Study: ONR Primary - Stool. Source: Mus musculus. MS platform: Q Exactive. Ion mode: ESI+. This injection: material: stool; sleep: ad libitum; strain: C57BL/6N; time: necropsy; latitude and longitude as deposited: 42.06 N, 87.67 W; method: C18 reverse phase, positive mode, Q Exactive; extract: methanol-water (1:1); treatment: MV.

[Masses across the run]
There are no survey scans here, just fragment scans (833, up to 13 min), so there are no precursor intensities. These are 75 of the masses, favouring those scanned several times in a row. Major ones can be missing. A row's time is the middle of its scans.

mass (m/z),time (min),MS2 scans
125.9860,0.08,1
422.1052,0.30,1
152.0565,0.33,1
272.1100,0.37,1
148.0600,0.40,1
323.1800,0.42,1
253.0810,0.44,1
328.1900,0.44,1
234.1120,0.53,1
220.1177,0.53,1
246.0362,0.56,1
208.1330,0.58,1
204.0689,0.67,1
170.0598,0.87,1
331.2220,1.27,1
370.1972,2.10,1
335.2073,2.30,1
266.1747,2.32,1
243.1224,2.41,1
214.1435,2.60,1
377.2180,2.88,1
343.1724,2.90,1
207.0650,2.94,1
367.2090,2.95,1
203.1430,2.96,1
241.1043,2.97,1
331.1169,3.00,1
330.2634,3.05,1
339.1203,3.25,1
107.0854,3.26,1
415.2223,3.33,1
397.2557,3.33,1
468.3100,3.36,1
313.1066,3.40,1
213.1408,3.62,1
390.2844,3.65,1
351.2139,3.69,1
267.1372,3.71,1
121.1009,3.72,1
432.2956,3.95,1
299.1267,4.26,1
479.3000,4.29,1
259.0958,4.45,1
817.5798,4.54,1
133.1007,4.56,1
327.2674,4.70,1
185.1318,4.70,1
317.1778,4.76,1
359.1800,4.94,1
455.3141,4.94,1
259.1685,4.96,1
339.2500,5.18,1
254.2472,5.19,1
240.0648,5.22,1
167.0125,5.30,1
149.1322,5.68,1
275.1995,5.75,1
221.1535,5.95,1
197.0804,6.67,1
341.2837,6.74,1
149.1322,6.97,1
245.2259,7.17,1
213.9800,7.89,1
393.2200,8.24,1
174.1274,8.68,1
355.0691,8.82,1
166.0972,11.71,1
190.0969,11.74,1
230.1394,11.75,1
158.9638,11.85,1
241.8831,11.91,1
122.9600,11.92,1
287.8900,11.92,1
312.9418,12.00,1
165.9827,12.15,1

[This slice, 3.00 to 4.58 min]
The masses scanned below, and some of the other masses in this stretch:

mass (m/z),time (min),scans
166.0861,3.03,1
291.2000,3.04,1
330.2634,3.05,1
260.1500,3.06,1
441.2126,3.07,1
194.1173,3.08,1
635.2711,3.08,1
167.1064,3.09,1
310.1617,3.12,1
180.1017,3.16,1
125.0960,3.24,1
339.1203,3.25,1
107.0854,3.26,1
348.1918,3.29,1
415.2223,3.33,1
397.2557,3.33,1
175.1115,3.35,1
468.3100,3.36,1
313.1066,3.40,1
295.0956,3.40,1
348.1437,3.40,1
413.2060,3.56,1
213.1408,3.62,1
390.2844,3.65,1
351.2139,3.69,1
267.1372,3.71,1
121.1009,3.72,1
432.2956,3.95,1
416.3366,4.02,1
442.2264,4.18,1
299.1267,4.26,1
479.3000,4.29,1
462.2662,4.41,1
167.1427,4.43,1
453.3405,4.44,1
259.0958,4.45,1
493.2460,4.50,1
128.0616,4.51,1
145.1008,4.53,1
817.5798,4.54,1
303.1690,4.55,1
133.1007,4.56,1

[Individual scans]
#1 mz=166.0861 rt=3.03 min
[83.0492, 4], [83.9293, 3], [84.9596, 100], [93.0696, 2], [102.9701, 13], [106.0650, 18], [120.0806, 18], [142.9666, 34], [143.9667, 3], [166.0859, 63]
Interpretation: Composition C9H12NO2+; not identified further. Some main peaks are unassigned, so the spectrum may be mixed.

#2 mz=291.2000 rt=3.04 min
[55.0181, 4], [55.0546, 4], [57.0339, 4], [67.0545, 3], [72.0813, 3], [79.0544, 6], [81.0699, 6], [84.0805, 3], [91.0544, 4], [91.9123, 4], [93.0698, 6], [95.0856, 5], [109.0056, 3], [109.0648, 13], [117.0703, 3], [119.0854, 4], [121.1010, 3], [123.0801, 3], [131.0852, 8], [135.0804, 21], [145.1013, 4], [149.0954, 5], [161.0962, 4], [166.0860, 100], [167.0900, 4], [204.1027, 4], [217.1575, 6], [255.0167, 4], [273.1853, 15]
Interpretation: Small ions: 81.0699 C6H9+, 79.0544 C6H7+. No formula scored well. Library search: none.

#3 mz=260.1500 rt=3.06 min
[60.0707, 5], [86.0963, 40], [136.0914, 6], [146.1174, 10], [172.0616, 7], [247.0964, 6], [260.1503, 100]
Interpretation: Small ions: 146.1174 C7H16NO2+, 86.0963 C5H12N+. Commonly read as 86.0963 (leucine or isoleucine immonium), though other structures fit. No formula scored well. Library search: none.

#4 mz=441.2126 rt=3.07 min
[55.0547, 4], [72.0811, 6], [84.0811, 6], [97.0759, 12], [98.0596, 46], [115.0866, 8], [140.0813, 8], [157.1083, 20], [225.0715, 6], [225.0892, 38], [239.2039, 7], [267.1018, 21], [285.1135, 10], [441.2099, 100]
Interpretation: Candidate ion formulas, none certain: C23H29N4O5+ 0.61. Top candidate: [M+H]+ of C23H28N4O5. Under C23H29N4O5+: assigned product ions: 267.1018 C17H15O3+, 157.1083 C6H13N4O+, 140.0813 C6H10N3O+, 115.0866 C5H11N2O+, 98.0596 C5H8NO+, 97.0759 C5H9N2+, 84.0811 C5H10N+, 72.0811 C4H10N+, 55.0547 C4H7+. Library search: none.

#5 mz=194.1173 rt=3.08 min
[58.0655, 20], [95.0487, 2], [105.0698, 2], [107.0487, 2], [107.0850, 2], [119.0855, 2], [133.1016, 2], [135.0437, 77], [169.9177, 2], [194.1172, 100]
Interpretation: [M]+ of C11H16NO2; a weak lead is (4-carboxyphenyl)methyl-trimethylazanium, C[N+](C)(C)Cc1ccc(C(=O)O)cc1 or something close to it. Confidence 0.52.
Structure candidates for C11H16NO2 [M]+, most likely first:
- 50% (4-carboxyphenyl)methyl-trimethylazanium, C[N+](C)(C)Cc1ccc(C(=O)O)cc1
- 6% (3-carboxyphenyl)methyl-trimethylazanium, C[N+](C)(C)Cc1cccc(C(=O)O)c1
- 44% other
Annotated peaks:
- 58.0655: C3H8N+ (C8H8O2 lost)
- 135.0437: C8H7O2+ (C3H9N lost)
- 194.1172: precursor

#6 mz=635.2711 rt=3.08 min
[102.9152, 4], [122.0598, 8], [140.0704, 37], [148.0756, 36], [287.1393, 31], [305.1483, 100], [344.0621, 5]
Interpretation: Tentative composition C31H41N2O12+. What was isolated is the M+2 isotope of that ion. Confidence 0.72.

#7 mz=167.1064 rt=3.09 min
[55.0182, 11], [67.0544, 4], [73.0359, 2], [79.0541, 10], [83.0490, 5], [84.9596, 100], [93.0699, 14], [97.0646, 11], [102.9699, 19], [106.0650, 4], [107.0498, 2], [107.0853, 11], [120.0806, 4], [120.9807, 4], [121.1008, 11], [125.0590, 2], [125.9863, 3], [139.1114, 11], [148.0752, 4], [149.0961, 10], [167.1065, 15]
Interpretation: Composition C10H15O2+; not identified further. Some main peaks are unassigned, so the spectrum may be mixed.

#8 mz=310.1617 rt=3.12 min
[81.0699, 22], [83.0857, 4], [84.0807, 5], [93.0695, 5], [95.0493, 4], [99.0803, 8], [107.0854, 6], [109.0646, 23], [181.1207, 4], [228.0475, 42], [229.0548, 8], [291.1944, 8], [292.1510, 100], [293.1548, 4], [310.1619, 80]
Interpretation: Ion C14H25NNaO5+, likely [M+Na]+ of C14H25NO5; structure open. This ion alone may not settle the call. Confidence 0.89.
Annotated peaks:
- 81.0699: C6H9+
- 84.0807: C5H10N+
- 93.0695: C7H9+
- 95.0493: C6H7O+
- 99.0803: C6H11O+
- 107.0854: C8H11+
- 109.0646: C7H9O+
- 292.1510: C14H23NNaO4+ (H2O lost)
- 310.1619: precursor

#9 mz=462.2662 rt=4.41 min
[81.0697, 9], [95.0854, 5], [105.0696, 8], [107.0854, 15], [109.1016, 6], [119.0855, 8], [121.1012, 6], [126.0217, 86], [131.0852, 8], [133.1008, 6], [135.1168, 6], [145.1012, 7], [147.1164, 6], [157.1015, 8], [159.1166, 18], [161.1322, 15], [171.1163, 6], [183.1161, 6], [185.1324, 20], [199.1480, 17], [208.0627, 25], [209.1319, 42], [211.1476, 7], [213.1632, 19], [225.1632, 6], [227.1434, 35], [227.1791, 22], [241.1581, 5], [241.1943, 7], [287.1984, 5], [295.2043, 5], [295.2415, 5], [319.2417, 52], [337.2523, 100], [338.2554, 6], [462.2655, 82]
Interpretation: Tentative composition C26H40NO4S+. Confidence 0.64.
Annotated peaks:
- 81.0697: C6H9+
- 95.0854: C7H11+
- 105.0696: C8H9+
- 107.0854: C8H11+
- 109.1016: C8H13+
- 119.0855: C9H11+
- 121.1012: C9H13+
- 126.0217: C2H8NO3S+
- 131.0852: C10H11+
- 133.1008: C10H13+
- 135.1168: C10H15+
- 145.1012: C11H13+
- 147.1164: C11H15+
- 157.1015: C12H13+
- 159.1166: C12H15+
- 161.1322: C12H17+
- 171.1163: C13H15+
- 183.1161: C14H15+
- 185.1324: C14H17+
- 199.1480: C15H19+
- 208.0627: C7H14NO4S+
- 209.1319: C16H17+
- 211.1476: C16H19+
- 213.1632: C16H21+
- 225.1632: C17H21+
- 227.1434: C16H19O+
- 227.1791: C17H23+
- 241.1581: C17H21O+
- 241.1943: C18H25+
- 295.2043: C21H27O+ (C5H13NO3S lost)
- 295.2415: C22H31+ (C4H9NO4S lost)
- 319.2417: C24H31+
- 337.2523: C24H33O+ (C2H7NO3S lost)
- 462.2655: precursor

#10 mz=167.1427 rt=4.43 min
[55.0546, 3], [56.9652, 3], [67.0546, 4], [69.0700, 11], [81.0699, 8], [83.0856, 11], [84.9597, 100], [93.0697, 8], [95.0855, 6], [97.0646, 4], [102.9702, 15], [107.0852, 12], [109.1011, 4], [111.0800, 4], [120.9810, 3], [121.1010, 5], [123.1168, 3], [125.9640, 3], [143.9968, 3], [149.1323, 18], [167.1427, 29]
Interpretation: Composition C11H19O+; not identified further. Some main peaks are unassigned, so the spectrum may be mixed.

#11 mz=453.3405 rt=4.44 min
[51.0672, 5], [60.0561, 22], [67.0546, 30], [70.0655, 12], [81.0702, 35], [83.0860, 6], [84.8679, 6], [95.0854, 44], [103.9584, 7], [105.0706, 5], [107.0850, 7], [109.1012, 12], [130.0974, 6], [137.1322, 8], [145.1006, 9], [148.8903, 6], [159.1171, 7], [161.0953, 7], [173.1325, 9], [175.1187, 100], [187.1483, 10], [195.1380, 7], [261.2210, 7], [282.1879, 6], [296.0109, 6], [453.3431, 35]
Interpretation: Small ions: 173.1325 C13H17+, 159.1171 C12H15+, 145.1006 C11H13+, 137.1322 C10H17+, 130.0974 C5H12N3O+, 109.1012 C8H13+, 107.0850 C8H11+, 95.0854 C7H11+, 83.0860 C6H11+, 81.0702 C6H9+, 70.0655 C4H8N+, 67.0546 C5H7+. No formula scored well. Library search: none.

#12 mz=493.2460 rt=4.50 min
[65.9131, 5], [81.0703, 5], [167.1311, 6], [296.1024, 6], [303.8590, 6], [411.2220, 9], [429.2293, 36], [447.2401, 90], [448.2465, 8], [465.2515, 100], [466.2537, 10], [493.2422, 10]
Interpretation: Precursor loses CO to 465.2515, CH2O2 to 447.2401, CH2O2 + H2O to 429.2293. Small ions: 81.0703 C6H9+. No formula scored well. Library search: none.

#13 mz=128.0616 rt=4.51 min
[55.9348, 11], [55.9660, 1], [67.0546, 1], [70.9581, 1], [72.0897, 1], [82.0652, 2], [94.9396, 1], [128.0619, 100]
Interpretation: Likely inorganic or metal-containing ion. A better scan would help confirm this. Confidence 0.78.

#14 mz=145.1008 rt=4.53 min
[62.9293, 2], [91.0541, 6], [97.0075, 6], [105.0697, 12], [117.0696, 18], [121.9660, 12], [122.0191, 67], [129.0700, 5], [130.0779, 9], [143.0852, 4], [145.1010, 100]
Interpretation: Composition C11H13+; not identified further. A better scan would help confirm this.

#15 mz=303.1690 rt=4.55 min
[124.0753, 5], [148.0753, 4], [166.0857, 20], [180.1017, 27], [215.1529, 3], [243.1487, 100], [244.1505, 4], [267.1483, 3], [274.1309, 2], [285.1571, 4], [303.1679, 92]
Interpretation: Precursor loses C2H4O2 to 243.1487. Candidate ion formulas, none certain: C17H23N2O3+ 0.88. Top candidate: [M+H]+ of C17H22N2O3. Under C17H23N2O3+: peaks explained: 243.1487 C15H19N2O+, 180.1017 C10H14NO2+, 166.0857 C9H12NO2+, 148.0753 C9H10NO+, 124.0753 C7H10NO+. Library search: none.

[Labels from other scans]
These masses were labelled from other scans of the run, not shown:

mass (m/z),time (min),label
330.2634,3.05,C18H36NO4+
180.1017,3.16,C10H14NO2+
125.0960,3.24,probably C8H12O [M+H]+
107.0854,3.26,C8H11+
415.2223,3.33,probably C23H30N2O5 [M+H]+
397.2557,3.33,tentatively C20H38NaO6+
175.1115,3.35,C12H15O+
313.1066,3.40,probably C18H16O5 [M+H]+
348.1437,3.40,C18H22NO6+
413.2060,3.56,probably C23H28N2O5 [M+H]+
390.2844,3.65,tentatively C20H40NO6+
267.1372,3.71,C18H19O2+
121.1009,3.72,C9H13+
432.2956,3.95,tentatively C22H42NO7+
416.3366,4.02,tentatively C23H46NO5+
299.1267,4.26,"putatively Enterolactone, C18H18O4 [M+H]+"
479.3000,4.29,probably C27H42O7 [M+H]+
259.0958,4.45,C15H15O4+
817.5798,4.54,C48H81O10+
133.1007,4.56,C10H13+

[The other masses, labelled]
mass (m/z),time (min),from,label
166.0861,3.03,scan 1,probably C9H12NO2+ (the spectrum may be mixed)
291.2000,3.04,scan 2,unknown
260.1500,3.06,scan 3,unknown
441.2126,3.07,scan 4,unknown
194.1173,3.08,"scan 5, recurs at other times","tentatively (4-carboxyphenyl)methyl-trimethylazanium or an isomer, C11H16NO2 [M]+, usually a lab contaminant (perhaps background, or a peak's tail)"
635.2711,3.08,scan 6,perhaps an isotope peak of C31H41N2O12+
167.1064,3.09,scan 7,probably C10H15O2+ (the spectrum may be mixed)
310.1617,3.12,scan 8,probably C14H25NO5 [M+Na]+
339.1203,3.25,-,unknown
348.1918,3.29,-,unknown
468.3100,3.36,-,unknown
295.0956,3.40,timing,probably [M+H-H2O]+ of the molecule that gives 313.1066 (C18H16O5)
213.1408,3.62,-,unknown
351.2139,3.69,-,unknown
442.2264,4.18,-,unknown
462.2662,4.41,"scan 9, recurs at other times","tentatively C26H40NO4S+ (perhaps background, or a peak's tail)"
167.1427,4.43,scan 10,probably C11H19O+ (the spectrum may be mixed)
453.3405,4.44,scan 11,unknown
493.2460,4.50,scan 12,unknown
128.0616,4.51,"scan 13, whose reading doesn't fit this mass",unknown
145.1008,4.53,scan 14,probably C11H13+
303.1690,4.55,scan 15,unknown

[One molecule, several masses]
- At 3.40 min, 2 masses probably come from one molecule, C18H16O5: 313.1066 [M+H]+ and 295.0956 [M+H-H2O]+.